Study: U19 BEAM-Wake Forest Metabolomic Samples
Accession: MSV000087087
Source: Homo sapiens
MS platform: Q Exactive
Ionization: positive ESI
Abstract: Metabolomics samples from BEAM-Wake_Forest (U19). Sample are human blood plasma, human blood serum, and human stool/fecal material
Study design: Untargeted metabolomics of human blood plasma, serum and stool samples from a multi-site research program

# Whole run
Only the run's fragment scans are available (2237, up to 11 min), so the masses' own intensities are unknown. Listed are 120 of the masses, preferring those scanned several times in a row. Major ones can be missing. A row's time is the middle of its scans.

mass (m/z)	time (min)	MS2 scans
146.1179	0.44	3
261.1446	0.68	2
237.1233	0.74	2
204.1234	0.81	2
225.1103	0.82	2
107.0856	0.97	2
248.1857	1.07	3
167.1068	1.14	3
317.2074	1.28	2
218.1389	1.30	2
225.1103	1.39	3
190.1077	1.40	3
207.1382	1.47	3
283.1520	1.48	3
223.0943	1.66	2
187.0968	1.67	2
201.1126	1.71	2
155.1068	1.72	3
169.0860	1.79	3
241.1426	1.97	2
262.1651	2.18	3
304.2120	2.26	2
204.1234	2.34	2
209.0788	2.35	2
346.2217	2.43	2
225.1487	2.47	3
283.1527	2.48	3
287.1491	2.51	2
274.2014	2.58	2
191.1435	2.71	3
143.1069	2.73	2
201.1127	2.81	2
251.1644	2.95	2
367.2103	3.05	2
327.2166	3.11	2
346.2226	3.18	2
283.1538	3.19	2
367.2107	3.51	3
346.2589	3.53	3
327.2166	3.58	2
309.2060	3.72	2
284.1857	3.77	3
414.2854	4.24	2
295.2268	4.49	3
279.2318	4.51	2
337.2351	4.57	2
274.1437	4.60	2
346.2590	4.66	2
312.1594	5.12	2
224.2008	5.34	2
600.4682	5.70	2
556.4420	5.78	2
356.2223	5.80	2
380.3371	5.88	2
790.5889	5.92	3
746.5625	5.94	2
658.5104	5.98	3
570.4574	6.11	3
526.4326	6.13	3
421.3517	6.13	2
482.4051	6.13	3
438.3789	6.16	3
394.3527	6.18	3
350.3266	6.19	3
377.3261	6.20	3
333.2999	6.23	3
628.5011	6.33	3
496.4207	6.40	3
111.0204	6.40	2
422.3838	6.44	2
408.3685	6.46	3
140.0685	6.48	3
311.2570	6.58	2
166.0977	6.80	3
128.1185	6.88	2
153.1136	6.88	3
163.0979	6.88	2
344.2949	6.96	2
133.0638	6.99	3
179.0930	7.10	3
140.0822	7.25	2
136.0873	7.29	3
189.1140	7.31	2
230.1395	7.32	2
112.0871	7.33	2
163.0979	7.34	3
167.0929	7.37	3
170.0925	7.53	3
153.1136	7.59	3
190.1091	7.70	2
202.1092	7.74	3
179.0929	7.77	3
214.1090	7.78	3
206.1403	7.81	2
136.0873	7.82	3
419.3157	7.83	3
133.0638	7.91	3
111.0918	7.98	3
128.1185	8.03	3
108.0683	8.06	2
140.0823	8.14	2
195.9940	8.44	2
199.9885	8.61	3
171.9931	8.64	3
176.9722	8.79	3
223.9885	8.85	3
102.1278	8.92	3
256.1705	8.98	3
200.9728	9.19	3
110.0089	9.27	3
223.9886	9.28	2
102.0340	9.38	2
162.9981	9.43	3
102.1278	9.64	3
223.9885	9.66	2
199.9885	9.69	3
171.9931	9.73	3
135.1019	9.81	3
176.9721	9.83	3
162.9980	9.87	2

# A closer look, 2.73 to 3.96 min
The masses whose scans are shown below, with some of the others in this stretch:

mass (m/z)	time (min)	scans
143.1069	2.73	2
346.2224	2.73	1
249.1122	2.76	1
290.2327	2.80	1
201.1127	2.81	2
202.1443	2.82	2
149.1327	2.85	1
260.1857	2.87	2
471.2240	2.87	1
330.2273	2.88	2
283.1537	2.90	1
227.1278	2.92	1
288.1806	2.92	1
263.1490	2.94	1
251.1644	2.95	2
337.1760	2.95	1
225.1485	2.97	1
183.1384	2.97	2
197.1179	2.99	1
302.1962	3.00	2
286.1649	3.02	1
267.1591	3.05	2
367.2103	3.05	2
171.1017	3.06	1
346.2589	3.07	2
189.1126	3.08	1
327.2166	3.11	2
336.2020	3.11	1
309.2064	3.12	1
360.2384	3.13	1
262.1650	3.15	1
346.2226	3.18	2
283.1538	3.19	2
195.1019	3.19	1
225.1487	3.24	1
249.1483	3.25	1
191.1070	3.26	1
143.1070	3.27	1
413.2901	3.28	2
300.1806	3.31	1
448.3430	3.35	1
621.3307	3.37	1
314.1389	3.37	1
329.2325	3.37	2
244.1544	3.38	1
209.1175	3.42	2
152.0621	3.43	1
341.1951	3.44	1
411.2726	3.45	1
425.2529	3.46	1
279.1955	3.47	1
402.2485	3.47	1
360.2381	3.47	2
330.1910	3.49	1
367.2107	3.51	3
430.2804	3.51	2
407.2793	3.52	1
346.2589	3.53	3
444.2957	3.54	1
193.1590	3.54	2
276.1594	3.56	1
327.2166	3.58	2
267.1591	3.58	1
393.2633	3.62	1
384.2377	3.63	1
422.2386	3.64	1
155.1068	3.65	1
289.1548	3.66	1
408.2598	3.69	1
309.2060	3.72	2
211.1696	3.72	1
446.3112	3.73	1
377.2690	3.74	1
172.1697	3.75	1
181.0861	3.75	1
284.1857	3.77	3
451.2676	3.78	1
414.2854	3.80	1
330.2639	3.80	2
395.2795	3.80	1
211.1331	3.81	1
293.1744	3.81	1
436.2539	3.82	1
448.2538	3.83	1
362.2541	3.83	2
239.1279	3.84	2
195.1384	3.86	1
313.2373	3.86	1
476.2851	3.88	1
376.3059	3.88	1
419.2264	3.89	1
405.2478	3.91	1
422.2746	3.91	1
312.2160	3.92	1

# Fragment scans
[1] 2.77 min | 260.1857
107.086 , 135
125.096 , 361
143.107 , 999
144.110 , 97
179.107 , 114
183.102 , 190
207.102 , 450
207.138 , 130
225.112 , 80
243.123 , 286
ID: Ion C13H26NO4+, likely [M+NH4]+ of C13H22O4; structure open.
Peak formulas, by exact mass: m/z 107.086 C8H11+; m/z 125.096 C8H13O+ loss of C5H13NO3; m/z 143.107 C8H15O2+ loss of C5H11NO2; m/z 179.107 C11H15O2+; m/z 183.102 C10H15O3+; m/z 207.138 C13H19O2+ loss of 2 H2O + NH3

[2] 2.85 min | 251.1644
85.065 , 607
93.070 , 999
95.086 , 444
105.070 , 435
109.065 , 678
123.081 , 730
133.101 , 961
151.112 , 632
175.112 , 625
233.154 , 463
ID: Composition C15H23O3+; not identified further.
Peak formulas, by exact mass: m/z 85.065 C5H9O+ loss of C10H14O2; m/z 93.070 C7H9+ loss of C8H14O3; m/z 95.086 C7H11+ loss of C8H12O3; m/z 105.070 C8H9+ loss of C7H14O3; m/z 109.065 C7H9O+ loss of C8H14O2; m/z 123.081 C8H11O+ loss of C7H12O2; m/z 133.101 C10H13+ loss of C5H10O3; m/z 151.112 C10H15O+ loss of C5H8O2; m/z 175.112 C12H15O+ loss of C3H8O2; m/z 233.154 C15H21O2+ loss of H2O

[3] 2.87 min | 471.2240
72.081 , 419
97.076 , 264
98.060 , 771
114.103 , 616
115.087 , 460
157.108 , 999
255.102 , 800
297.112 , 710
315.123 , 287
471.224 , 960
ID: Fragments with one fitting formula: 157.108 C6H13N4O+, 115.087 C5H11N2O+, 114.103 C5H12N3+, 98.060 C5H8NO+, 97.076 C5H9N2+, 72.081 C4H10N+. Formula candidates: C24H31N4O6+, score 0.36.

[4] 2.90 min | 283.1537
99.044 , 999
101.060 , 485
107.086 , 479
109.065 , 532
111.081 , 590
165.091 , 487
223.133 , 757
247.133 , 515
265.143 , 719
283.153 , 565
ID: Composition C15H23O5+; not identified further.
Peak formulas, by exact mass: m/z 99.044 C5H7O2+ loss of C10H16O3; m/z 101.060 C5H9O2+ loss of C10H14O3; m/z 107.086 C8H11+ loss of C7H12O5; m/z 109.065 C7H9O+ loss of C8H14O4; m/z 111.081 C7H11O+ loss of C8H12O4; m/z 165.091 C10H13O2+ loss of C5H10O3; m/z 223.133 C13H19O3+ loss of C2H4O2; m/z 247.133 C15H19O3+ loss of 2 H2O; m/z 265.143 C15H21O4+ loss of H2O; m/z 283.153 precursor

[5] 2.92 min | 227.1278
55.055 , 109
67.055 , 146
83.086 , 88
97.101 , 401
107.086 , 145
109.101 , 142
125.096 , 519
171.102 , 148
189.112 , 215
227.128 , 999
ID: Composition C12H19O4+; not identified further. Possibly formed in the source.
Peak formulas, by exact mass: m/z 55.055 C4H7+ loss of C8H12O4; m/z 67.055 C5H7+ loss of C7H12O4; m/z 83.086 C6H11+ loss of C6H8O4; m/z 97.101 C7H13+ loss of C5H6O4; m/z 107.086 C8H11+ loss of C4H8O4; m/z 109.101 C8H13+ loss of C4H6O4; m/z 125.096 C8H13O+ loss of C4H6O3; m/z 171.102 C9H15O3+ loss of C3H4O; m/z 189.112 C9H17O4+ loss of C3H2; m/z 227.128 precursor

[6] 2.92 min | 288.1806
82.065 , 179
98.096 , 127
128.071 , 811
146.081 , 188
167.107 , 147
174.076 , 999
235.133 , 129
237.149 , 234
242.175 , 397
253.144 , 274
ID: Ion C14H26NO5+, likely [M+H]+ of C14H25NO5; structure open. Likely class: Carboxylic acids and derivatives.
Peak formulas, by exact mass: m/z 82.065 C5H8N+; m/z 98.096 C6H12N+ loss of C8H14O5; m/z 128.071 C6H10NO2+ loss of C8H16O3; m/z 146.081 C6H12NO3+ loss of C8H14O2; m/z 167.107 C10H15O2+ loss of C4H11NO3; m/z 174.076 C7H12NO4+ loss of C7H14O; m/z 235.133 C14H19O3+ loss of 2 H2O + NH3; m/z 242.175 C13H24NO3+ loss of CH2O2; m/z 253.144 C14H21O4+ loss of H2O + NH3

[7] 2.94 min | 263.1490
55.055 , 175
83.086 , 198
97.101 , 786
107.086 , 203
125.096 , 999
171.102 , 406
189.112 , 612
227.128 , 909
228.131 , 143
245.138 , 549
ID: C12H22O6, [M+H]+: MG 9:1;O2 or an isomer (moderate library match).
Peak formulas, by exact mass: m/z 55.055 C4H7+; m/z 83.086 C6H11+ loss of C6H12O6; m/z 97.101 C7H13+ loss of C5H10O6; m/z 107.086 C8H11+; m/z 125.096 C8H13O+ loss of C4H10O5; m/z 171.102 C9H15O3+ loss of C3H8O3; m/z 189.112 C9H17O4+ loss of C3H6O2; m/z 227.128 C12H19O4+ loss of 2 H2O; m/z 245.138 C12H21O5+ loss of H2O

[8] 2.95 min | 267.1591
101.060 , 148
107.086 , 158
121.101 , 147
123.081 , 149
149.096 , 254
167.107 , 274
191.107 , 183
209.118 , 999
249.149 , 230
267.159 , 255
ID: Composition C15H23O4+; not identified further.
Peak formulas, by exact mass: m/z 101.060 C5H9O2+ loss of C10H14O2; m/z 107.086 C8H11+ loss of C7H12O4; m/z 121.101 C9H13+ loss of C6H10O4; m/z 123.081 C8H11O+ loss of C7H12O3; m/z 149.096 C10H13O+ loss of C5H10O3; m/z 167.107 C10H15O2+ loss of C5H8O2; m/z 191.107 C12H15O2+ loss of C3H8O2; m/z 209.118 C12H17O3+ loss of C3H6O; m/z 249.149 C15H21O3+ loss of H2O; m/z 267.159 precursor

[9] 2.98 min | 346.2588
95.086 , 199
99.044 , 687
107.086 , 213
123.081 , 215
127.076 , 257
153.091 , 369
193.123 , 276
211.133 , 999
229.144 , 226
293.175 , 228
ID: Ion C18H36NO5+, likely [M+NH4]+ of C18H32O5; structure open.
Peak formulas, by exact mass: m/z 95.086 C7H11+; m/z 99.044 C5H7O2+; m/z 107.086 C8H11+; m/z 123.081 C8H11O+; m/z 127.076 C7H11O2+; m/z 153.091 C9H13O2+; m/z 229.144 C12H21O4+ loss of C6H15NO

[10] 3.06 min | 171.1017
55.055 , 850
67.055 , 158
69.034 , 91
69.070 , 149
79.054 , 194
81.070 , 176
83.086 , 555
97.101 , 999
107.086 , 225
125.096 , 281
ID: Composition C9H15O3+; not identified further. Likely class: Lactones.
Peak formulas, by exact mass: m/z 55.055 C4H7+ loss of C5H8O3; m/z 67.055 C5H7+ loss of C4H8O3; m/z 69.034 C4H5O+ loss of C5H10O2; m/z 69.070 C5H9+ loss of C4H6O3; m/z 79.054 C6H7+ loss of C3H8O3; m/z 81.070 C6H9+ loss of C3H6O3; m/z 83.086 C6H11+ loss of C3H4O3; m/z 97.101 C7H13+ loss of C2H2O3; m/z 107.086 C8H11+ loss of CH2O2 + H2O; m/z 125.096 C8H13O+ loss of CH2O2

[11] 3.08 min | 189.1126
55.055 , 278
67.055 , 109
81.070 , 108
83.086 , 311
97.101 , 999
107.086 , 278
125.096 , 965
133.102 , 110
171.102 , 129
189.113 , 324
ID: Azelaic acid, C9H16O4, [M+H]+, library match (level 2). SMILES O=C(O)CCCCCCCC(=O)O Shorthand FA 9:1;O2.
Peak formulas, by exact mass: m/z 55.055 C4H7+ loss of C5H10O4; m/z 67.055 C5H7+ loss of C4H10O4; m/z 81.070 C6H9+ loss of C3H8O4; m/z 83.086 C6H11+ loss of C3H6O4; m/z 97.101 C7H13+ loss of C2H4O4; m/z 107.086 C8H11+; m/z 125.096 C8H13O+ loss of CH2O2 + H2O; m/z 171.102 C9H15O3+ loss of H2O; m/z 189.113 precursor

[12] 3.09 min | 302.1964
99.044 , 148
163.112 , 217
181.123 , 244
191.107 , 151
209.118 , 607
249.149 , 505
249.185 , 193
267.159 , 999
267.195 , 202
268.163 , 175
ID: Ion C15H28NO5+, likely [M+NH4]+ of C15H24O5; structure open.
Peak formulas, by exact mass: m/z 99.044 C5H7O2+; m/z 163.112 C11H15O+; m/z 181.123 C11H17O2+ loss of C4H11NO3; m/z 191.107 C12H15O2+; m/z 209.118 C12H17O3+; m/z 249.149 C15H21O3+ loss of 2 H2O + NH3; m/z 267.159 C15H23O4+ loss of H2O + NH3

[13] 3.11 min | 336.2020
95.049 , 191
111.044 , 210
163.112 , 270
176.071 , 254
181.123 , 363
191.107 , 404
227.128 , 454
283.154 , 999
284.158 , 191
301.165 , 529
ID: Composition C15H30NO7+; not identified further.
Peak formulas, by exact mass: m/z 95.049 C6H7O+; m/z 111.044 C6H7O2+; m/z 163.112 C11H15O+; m/z 176.071 C10H10NO2+; m/z 181.123 C11H17O2+; m/z 191.107 C12H15O2+; m/z 227.128 C12H19O4+; m/z 283.154 C15H23O5+ loss of 2 H2O + NH3; m/z 301.165 C15H25O6+ loss of H2O + NH3

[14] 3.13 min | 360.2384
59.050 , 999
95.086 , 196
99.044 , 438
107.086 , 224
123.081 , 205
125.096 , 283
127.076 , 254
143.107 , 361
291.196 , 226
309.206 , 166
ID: Ion C18H34NO6+, likely [M+NH4]+ of C18H30O6; structure open.
Peak formulas, by exact mass: m/z 59.050 C3H7O+; m/z 95.086 C7H11+; m/z 99.044 C5H7O2+; m/z 107.086 C8H11+; m/z 123.081 C8H11O+; m/z 125.096 C8H13O+; m/z 127.076 C7H11O2+; m/z 143.107 C8H15O2+

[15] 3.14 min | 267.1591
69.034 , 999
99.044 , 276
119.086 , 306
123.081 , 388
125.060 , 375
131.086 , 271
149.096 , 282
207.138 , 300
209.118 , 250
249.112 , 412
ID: Appears at about the same time as scan 12, and together they fit one molecule, C15H24O5, as [M+NH4]+ there and [M+H-H2O]+ here. The ion is then C15H23O4+.
Ranked candidates for C15H24O5 [M+H-H2O]+: Dihydroartemisinin, CC1CCC2C(C)C(O)OC3OC4(C)CCC1C32OO4, p=7%; CC(=O)CC(O)C1(C)CCC2OC(C)(C=O)CCC2O1, p=3%; other, p=90%
Peak formulas, by exact mass: m/z 69.034 C4H5O+ loss of C11H18O3; m/z 99.044 C5H7O2+ loss of C10H16O2; m/z 119.086 C9H11+ loss of C6H12O4; m/z 123.081 C8H11O+ loss of C7H12O3; m/z 125.060 C7H9O2+ loss of C8H14O2; m/z 131.086 C10H11+ loss of C5H12O4; m/z 149.096 C10H13O+ loss of C5H10O3; m/z 207.138 C13H19O2+ loss of C2H4O2; m/z 209.118 C12H17O3+ loss of C3H6O

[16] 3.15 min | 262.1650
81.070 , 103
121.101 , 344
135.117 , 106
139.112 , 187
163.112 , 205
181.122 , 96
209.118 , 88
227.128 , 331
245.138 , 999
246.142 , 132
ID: Ion C12H24NO5+, likely [M+NH4]+ of C12H20O5; structure open.
Peak formulas, by exact mass: m/z 81.070 C6H9+ loss of C6H15NO5; m/z 121.101 C9H13+; m/z 135.117 C10H15+; m/z 139.112 C9H15O+ loss of C3H9NO4; m/z 163.112 C11H15O+; m/z 181.122 C11H17O2+; m/z 209.118 C12H17O3+ loss of 2 H2O + NH3; m/z 227.128 C12H19O4+ loss of H2O + NH3; m/z 245.138 C12H21O5+ loss of NH3

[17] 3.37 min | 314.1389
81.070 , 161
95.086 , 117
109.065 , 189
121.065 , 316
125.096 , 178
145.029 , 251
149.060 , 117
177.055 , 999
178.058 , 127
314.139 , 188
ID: Composition C18H20NO4+; not identified further.
Peak formulas, by exact mass: m/z 81.070 C6H9+; m/z 95.086 C7H11+; m/z 109.065 C7H9O+; m/z 121.065 C8H9O+ loss of C10H11NO3; m/z 125.096 C8H13O+ loss of C10H7NO3; m/z 145.029 C9H5O2+ loss of C9H15NO2; m/z 149.060 C9H9O2+ loss of C9H11NO2; m/z 177.055 C10H9O3+ loss of C8H11NO; m/z 314.139 precursor

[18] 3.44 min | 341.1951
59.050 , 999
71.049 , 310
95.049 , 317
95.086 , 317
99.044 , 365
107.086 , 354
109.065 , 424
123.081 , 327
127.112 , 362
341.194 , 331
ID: Composition C18H29O6+; not identified further.
Peak formulas, by exact mass: m/z 59.050 C3H7O+; m/z 71.049 C4H7O+; m/z 95.049 C6H7O+; m/z 95.086 C7H11+; m/z 99.044 C5H7O2+; m/z 107.086 C8H11+; m/z 109.065 C7H9O+; m/z 123.081 C8H11O+; m/z 127.112 C8H15O+; m/z 341.194 precursor

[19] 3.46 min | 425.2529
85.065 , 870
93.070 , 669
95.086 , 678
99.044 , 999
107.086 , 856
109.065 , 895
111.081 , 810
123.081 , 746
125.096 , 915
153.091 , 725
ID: Formula candidates: C23H37O7+, score 0.78. Assuming C23H37O7+: fragment formulas: 153.091 C9H13O2+, 125.096 C8H13O+, 123.081 C8H11O+, 111.081 C7H11O+, 109.065 C7H9O+, 107.086 C8H11+, 99.044 C5H7O2+, 95.086 C7H11+, 93.070 C7H9+, 85.065 C5H9O+.

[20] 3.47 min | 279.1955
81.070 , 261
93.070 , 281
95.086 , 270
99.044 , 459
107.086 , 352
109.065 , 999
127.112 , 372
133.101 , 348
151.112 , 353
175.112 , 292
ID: Composition C17H27O3+; not identified further.
Peak formulas, by exact mass: m/z 81.070 C6H9+ loss of C11H18O3; m/z 93.070 C7H9+ loss of C10H18O3; m/z 95.086 C7H11+ loss of C10H16O3; m/z 99.044 C5H7O2+ loss of C12H20O; m/z 107.086 C8H11+ loss of C9H16O3; m/z 109.065 C7H9O+ loss of C10H18O2; m/z 127.112 C8H15O+ loss of C9H12O2; m/z 133.101 C10H13+ loss of C7H14O3; m/z 151.112 C10H15O+ loss of C7H12O2; m/z 175.112 C12H15O+ loss of C5H12O2

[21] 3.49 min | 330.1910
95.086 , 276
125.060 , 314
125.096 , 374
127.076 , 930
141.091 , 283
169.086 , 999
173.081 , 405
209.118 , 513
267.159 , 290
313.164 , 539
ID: Ion C16H28NO6+, likely [M+NH4]+ of C16H24O6; structure open.
Peak formulas, by exact mass: m/z 95.086 C7H11+; m/z 125.060 C7H9O2+; m/z 125.096 C8H13O+; m/z 127.076 C7H11O2+; m/z 141.091 C8H13O2+ loss of C8H15NO4; m/z 169.086 C9H13O3+ loss of C7H15NO3; m/z 173.081 C8H13O4+ loss of C8H15NO2; m/z 209.118 C12H17O3+ loss of C4H11NO3; m/z 267.159 C15H23O4+ loss of CH5NO2; m/z 313.164 C16H25O6+ loss of NH3

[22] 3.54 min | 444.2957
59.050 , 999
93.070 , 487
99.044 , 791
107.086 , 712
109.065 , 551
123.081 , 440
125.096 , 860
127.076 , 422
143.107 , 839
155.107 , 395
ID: Composition C23H42NO7+; not identified further.
Peak formulas, by exact mass: m/z 59.050 C3H7O+; m/z 93.070 C7H9+; m/z 99.044 C5H7O2+; m/z 107.086 C8H11+; m/z 109.065 C7H9O+; m/z 123.081 C8H11O+; m/z 125.096 C8H13O+; m/z 127.076 C7H11O2+; m/z 143.107 C8H15O2+; m/z 155.107 C9H15O2+

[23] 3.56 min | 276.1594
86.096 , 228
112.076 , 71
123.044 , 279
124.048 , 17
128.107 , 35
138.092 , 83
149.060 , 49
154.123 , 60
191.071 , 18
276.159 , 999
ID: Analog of Piperanine (O=C(C=CCCc1ccc2c(c1)OCO2)N1CCCCC1); mass difference -12.0000, -C. Ion C16H22NO3+, neutral C16H21NO3. The link is tentative.
Peak formulas, by exact mass: m/z 86.096 C5H12N+ loss of C11H10O3; m/z 112.076 C6H10NO+ loss of C10H12O2; m/z 123.044 C7H7O2+ loss of C9H15NO; m/z 128.107 C7H14NO+ loss of C9H8O2; m/z 138.092 C8H12NO+ loss of C8H10O2; m/z 149.060 C9H9O2+ loss of C7H13NO; m/z 154.123 C9H16NO+ loss of C7H6O2; m/z 191.071 C11H11O3+ loss of C5H11N; m/z 276.159 precursor

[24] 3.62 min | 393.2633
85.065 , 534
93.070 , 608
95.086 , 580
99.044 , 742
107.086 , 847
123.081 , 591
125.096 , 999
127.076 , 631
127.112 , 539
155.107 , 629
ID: Ion formula probably C23H37O5+. Another ion of the same compound would help confirm this.
Peak formulas, by exact mass: m/z 85.065 C5H9O+; m/z 93.070 C7H9+; m/z 95.086 C7H11+; m/z 99.044 C5H7O2+; m/z 107.086 C8H11+; m/z 123.081 C8H11O+; m/z 125.096 C8H13O+; m/z 127.076 C7H11O2+; m/z 127.112 C8H15O+; m/z 155.107 C9H15O2+

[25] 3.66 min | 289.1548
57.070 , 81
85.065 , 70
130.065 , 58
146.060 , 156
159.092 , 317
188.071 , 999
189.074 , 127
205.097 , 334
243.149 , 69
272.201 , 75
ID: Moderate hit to Trp-C5:0, CCCCC(=O)NC(Cc1c[nH]c2ccccc12)C(=O)O; C16H20N2O3 as [M+H]+. The formula is firmer than the structure.
Peak formulas, by exact mass: m/z 57.070 C4H9+; m/z 85.065 C5H9O+; m/z 130.065 C9H8N+ loss of C7H13NO3; m/z 146.060 C9H8NO+ loss of C7H13NO2; m/z 159.092 C10H11N2+ loss of C6H10O3; m/z 188.071 C11H10NO2+ loss of C5H11NO; m/z 205.097 C11H13N2O2+ loss of C5H8O; m/z 243.149 C15H19N2O+ loss of CH2O2

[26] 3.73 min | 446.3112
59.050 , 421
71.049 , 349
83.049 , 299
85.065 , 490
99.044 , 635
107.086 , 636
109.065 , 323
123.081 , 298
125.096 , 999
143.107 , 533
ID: Ion C23H44NO7+, likely [M+NH4]+ of C23H40O7; structure open.
Peak formulas, by exact mass: m/z 59.050 C3H7O+; m/z 71.049 C4H7O+; m/z 83.049 C5H7O+; m/z 85.065 C5H9O+; m/z 99.044 C5H7O2+; m/z 107.086 C8H11+; m/z 109.065 C7H9O+; m/z 123.081 C8H11O+; m/z 125.096 C8H13O+; m/z 143.107 C8H15O2+

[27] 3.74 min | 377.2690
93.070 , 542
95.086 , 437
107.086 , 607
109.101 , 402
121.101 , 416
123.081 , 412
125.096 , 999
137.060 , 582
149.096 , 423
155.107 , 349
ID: Ion formula probably C23H37O4+.
Peak formulas, by exact mass: m/z 93.070 C7H9+; m/z 95.086 C7H11+; m/z 107.086 C8H11+; m/z 109.101 C8H13+; m/z 121.101 C9H13+; m/z 123.081 C8H11O+; m/z 125.096 C8H13O+; m/z 137.060 C8H9O2+; m/z 149.096 C10H13O+; m/z 155.107 C9H15O2+

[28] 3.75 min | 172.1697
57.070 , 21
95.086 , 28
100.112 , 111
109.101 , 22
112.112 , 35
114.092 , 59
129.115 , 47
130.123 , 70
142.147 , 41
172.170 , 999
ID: Composition C10H22NO+; not identified further.
Peak formulas, by exact mass: m/z 57.070 C4H9+ loss of C6H13NO; m/z 95.086 C7H11+; m/z 100.112 C6H14N+ loss of C4H8O; m/z 109.101 C8H13+; m/z 112.112 C7H14N+ loss of C3H8O; m/z 114.092 C6H12NO+ loss of C4H10; m/z 130.123 C7H16NO+ loss of C3H6; m/z 172.170 precursor

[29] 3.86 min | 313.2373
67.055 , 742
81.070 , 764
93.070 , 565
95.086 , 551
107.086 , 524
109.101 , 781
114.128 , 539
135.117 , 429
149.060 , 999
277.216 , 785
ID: Ion C18H33O4+, likely [M+H]+ of C18H32O4; structure open.
Peak formulas, by exact mass: m/z 67.055 C5H7+; m/z 81.070 C6H9+; m/z 93.070 C7H9+; m/z 95.086 C7H11+; m/z 107.086 C8H11+; m/z 109.101 C8H13+; m/z 135.117 C10H15+ loss of C8H18O4; m/z 149.060 C9H9O2+; m/z 277.216 C18H29O2+ loss of 2 H2O

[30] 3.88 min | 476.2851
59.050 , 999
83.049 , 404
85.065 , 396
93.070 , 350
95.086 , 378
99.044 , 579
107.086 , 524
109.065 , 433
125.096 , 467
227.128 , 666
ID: Ion formula probably C23H42NO9+.
Peak formulas, by exact mass: m/z 59.050 C3H7O+; m/z 83.049 C5H7O+; m/z 85.065 C5H9O+; m/z 93.070 C7H9+; m/z 95.086 C7H11+; m/z 99.044 C5H7O2+; m/z 107.086 C8H11+; m/z 109.065 C7H9O+; m/z 125.096 C8H13O+; m/z 227.128 C12H19O4+

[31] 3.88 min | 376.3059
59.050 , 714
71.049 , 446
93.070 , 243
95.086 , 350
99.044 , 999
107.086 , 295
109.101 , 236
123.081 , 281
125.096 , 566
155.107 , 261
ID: Ion C20H42NO5+, likely [M+NH4]+ of C20H38O5; structure open.
Peak formulas, by exact mass: m/z 59.050 C3H7O+; m/z 71.049 C4H7O+; m/z 93.070 C7H9+; m/z 95.086 C7H11+; m/z 99.044 C5H7O2+; m/z 107.086 C8H11+; m/z 109.101 C8H13+; m/z 123.081 C8H11O+; m/z 125.096 C8H13O+; m/z 155.107 C9H15O2+

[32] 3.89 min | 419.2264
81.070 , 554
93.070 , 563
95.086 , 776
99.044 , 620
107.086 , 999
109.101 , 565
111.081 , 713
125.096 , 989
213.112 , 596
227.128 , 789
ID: Ion formula probably C20H35O9+.
Peak formulas, by exact mass: m/z 81.070 C6H9+; m/z 93.070 C7H9+; m/z 95.086 C7H11+; m/z 99.044 C5H7O2+; m/z 107.086 C8H11+; m/z 109.101 C8H13+; m/z 111.081 C7H11O+; m/z 125.096 C8H13O+; m/z 213.112 C11H17O4+; m/z 227.128 C12H19O4+ loss of C8H16O5

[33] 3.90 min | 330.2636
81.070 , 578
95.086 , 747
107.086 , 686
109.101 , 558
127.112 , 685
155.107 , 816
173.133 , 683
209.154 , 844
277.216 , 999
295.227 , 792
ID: Comes out with scan 29, and the two masses fit one molecule, C18H32O4, as [M+H]+ there and [M+NH4]+ here. So this ion is probably C18H36NO4+.
Peak formulas, by exact mass: m/z 81.070 C6H9+; m/z 95.086 C7H11+; m/z 107.086 C8H11+; m/z 109.101 C8H13+; m/z 127.112 C8H15O+; m/z 155.107 C9H15O2+ loss of C9H21NO2; m/z 173.133 C13H17+; m/z 277.216 C18H29O2+ loss of 2 H2O + NH3; m/z 295.227 C18H31O3+ loss of H2O + NH3

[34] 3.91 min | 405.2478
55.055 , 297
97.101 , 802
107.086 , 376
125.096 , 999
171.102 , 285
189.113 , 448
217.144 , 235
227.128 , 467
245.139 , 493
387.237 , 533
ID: Ion formula probably C20H37O8+.
Peak formulas, by exact mass: m/z 55.055 C4H7+; m/z 97.101 C7H13+; m/z 107.086 C8H11+; m/z 125.096 C8H13O+; m/z 171.102 C9H15O3+; m/z 189.113 C9H17O4+; m/z 217.144 C11H21O4+ loss of C9H16O4; m/z 227.128 C12H19O4+ loss of C8H18O4; m/z 245.139 C12H21O5+ loss of C8H16O3; m/z 387.237 C20H35O7+ loss of H2O

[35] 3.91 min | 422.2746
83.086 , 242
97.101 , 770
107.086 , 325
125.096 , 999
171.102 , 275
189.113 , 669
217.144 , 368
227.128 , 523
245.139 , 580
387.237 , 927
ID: Ion C20H40NO8+, likely [M+NH4]+ of C20H36O8; structure open.
Peak formulas, by exact mass: m/z 83.086 C6H11+; m/z 97.101 C7H13+; m/z 107.086 C8H11+; m/z 125.096 C8H13O+; m/z 171.102 C9H15O3+; m/z 189.113 C9H17O4+; m/z 217.144 C11H21O4+; m/z 227.128 C12H19O4+; m/z 245.139 C12H21O5+ loss of C8H19NO3; m/z 387.237 C20H35O7+ loss of H2O + NH3

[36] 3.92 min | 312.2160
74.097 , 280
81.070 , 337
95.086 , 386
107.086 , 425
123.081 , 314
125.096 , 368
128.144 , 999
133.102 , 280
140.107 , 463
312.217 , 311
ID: Ion formula probably C17H30NO4+. A better scan would help confirm this.
Peak formulas, by exact mass: m/z 74.097 C4H12N+; m/z 81.070 C6H9+; m/z 95.086 C7H11+; m/z 107.086 C8H11+; m/z 123.081 C8H11O+ loss of C9H19NO3; m/z 125.096 C8H13O+ loss of C9H17NO3; m/z 128.144 C8H18N+ loss of C9H12O4; m/z 133.102 C10H13+ loss of C7H17NO4; m/z 140.107 C8H14NO+ loss of C9H16O3; m/z 312.217 precursor

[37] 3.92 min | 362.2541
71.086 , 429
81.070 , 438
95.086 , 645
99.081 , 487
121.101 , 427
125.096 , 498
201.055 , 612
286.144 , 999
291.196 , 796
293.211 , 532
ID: Composition C18H36NO6+; not identified further. A better scan would help confirm this.
Peak formulas, by exact mass: m/z 71.086 C5H11+; m/z 81.070 C6H9+; m/z 95.086 C7H11+; m/z 99.081 C6H11O+; m/z 121.101 C9H13+; m/z 125.096 C8H13O+; m/z 291.196 C18H27O3+

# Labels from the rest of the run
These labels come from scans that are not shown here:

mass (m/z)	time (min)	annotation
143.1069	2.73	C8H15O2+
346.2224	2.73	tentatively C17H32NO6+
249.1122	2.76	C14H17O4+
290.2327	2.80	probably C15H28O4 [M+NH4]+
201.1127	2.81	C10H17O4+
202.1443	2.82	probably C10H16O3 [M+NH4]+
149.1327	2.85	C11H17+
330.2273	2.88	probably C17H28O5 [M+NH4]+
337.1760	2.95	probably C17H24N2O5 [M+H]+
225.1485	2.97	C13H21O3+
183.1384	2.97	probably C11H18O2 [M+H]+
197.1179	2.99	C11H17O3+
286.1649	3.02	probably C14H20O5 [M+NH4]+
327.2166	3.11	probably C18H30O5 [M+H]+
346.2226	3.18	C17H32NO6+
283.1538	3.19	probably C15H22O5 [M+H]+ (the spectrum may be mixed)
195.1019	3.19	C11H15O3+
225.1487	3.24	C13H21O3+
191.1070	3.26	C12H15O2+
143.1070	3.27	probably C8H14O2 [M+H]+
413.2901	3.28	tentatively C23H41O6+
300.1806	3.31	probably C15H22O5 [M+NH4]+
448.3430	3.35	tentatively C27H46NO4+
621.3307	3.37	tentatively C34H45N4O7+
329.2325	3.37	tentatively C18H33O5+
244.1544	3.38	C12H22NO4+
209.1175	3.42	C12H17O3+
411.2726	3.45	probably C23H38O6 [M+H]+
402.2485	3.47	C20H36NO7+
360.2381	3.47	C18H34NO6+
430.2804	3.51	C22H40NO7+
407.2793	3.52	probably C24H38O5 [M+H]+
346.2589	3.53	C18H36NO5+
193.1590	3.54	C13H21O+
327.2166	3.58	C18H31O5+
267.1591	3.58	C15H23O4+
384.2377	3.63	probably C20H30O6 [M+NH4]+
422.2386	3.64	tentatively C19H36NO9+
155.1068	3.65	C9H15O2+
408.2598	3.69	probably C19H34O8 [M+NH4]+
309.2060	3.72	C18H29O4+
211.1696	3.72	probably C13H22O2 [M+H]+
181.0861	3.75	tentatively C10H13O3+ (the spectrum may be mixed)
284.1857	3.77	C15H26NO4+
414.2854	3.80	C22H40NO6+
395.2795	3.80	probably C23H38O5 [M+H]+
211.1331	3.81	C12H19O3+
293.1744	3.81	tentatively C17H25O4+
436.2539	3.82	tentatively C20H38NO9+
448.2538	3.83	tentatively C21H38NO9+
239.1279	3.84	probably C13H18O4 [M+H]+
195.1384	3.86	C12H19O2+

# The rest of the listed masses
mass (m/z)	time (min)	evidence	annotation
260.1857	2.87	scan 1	probably C13H22O4 [M+NH4]+
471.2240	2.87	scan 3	unlabelled
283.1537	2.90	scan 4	C15H23O5+
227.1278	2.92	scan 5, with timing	probably [M+H-2H2O]+ of the molecule that gives 263.1490 (tentatively MG 9:1;O2 or an isomer)
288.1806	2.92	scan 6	probably C14H25NO5 [M+H]+
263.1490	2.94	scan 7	tentatively MG 9:1;O2 or an isomer, C12H22O6 [M+H]+
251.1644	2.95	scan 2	C15H23O3+
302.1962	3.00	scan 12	probably C15H24O5 [M+NH4]+
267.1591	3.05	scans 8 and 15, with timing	probably [M+H-H2O]+ of the molecule that gives 302.1962 (C15H24O5)
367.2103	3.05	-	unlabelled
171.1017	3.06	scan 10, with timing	probably [M+H-H2O]+ of the molecule that gives 189.1126 (putatively Azelaic acid)
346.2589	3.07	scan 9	probably C18H32O5 [M+NH4]+
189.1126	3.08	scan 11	putatively Azelaic acid, C9H16O4 [M+H]+
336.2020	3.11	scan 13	C15H30NO7+
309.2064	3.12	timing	probably [M+H-H2O]+ of the molecule that gives 327.2166 (C18H30O5)
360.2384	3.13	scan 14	probably C18H30O6 [M+NH4]+
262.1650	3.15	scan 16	probably C12H20O5 [M+NH4]+
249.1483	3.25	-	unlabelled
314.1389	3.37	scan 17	C18H20NO4+
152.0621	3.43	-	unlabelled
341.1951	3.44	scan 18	C18H29O6+
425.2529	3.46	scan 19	unlabelled
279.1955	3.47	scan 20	C17H27O3+
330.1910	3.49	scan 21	probably C16H24O6 [M+NH4]+
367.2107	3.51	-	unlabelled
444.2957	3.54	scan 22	C23H42NO7+
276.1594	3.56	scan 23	C16H22NO3+
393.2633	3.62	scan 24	tentatively C23H37O5+
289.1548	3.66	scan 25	tentatively Trp-C5:0 or an isomer, C16H20N2O3 [M+H]+
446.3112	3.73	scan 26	probably C23H40O7 [M+NH4]+
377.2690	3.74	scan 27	tentatively C23H37O4+
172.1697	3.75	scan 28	C10H22NO+
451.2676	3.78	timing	probably [M+Na]+ of the molecule that gives 446.3112 (C23H40O7)
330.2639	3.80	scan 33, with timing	probably [M+NH4]+ of the molecule that gives 313.2373 (C18H32O4)
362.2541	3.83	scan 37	probably C18H36NO6+
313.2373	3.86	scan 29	probably C18H32O4 [M+H]+
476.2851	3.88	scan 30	tentatively C23H42NO9+
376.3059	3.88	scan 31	probably C20H38O5 [M+NH4]+
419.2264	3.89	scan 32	tentatively C20H35O9+
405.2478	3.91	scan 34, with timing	probably [M+H]+ of the molecule that gives 422.2746 (C20H36O8)
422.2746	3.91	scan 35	probably C20H36O8 [M+NH4]+
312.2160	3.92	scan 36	tentatively C17H30NO4+

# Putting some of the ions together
- At 2.94 min, 2 masses probably come from one molecule, tentatively MG 9:1;O2 or an isomer (C12H22O6): 263.1490 [M+H]+ and 227.1278 [M+H-2H2O]+.
- At 3.00 min, 2 masses probably come from one molecule, C15H24O5: 302.1962 [M+NH4]+ and 267.1591 [M+H-H2O]+.
- At 3.08 min, 2 masses probably come from one molecule, putatively Azelaic acid (C9H16O4): 189.1126 [M+H]+ and 171.1017 [M+H-H2O]+.
- At 3.11 min, 2 masses probably come from one molecule, C18H30O5: 327.2166 [M+H]+ and 309.2064 [M+H-H2O]+.
- At 3.73 min, 2 masses probably come from one molecule, C23H40O7: 446.3112 [M+NH4]+ and 451.2676 [M+Na]+.
- At 3.86 min, 2 masses probably come from one molecule, C18H32O4: 313.2373 [M+H]+ and 330.2639 [M+NH4]+.
- At 3.91 min, 2 masses probably come from one molecule, C20H36O8: 422.2746 [M+NH4]+ and 405.2478 [M+H]+.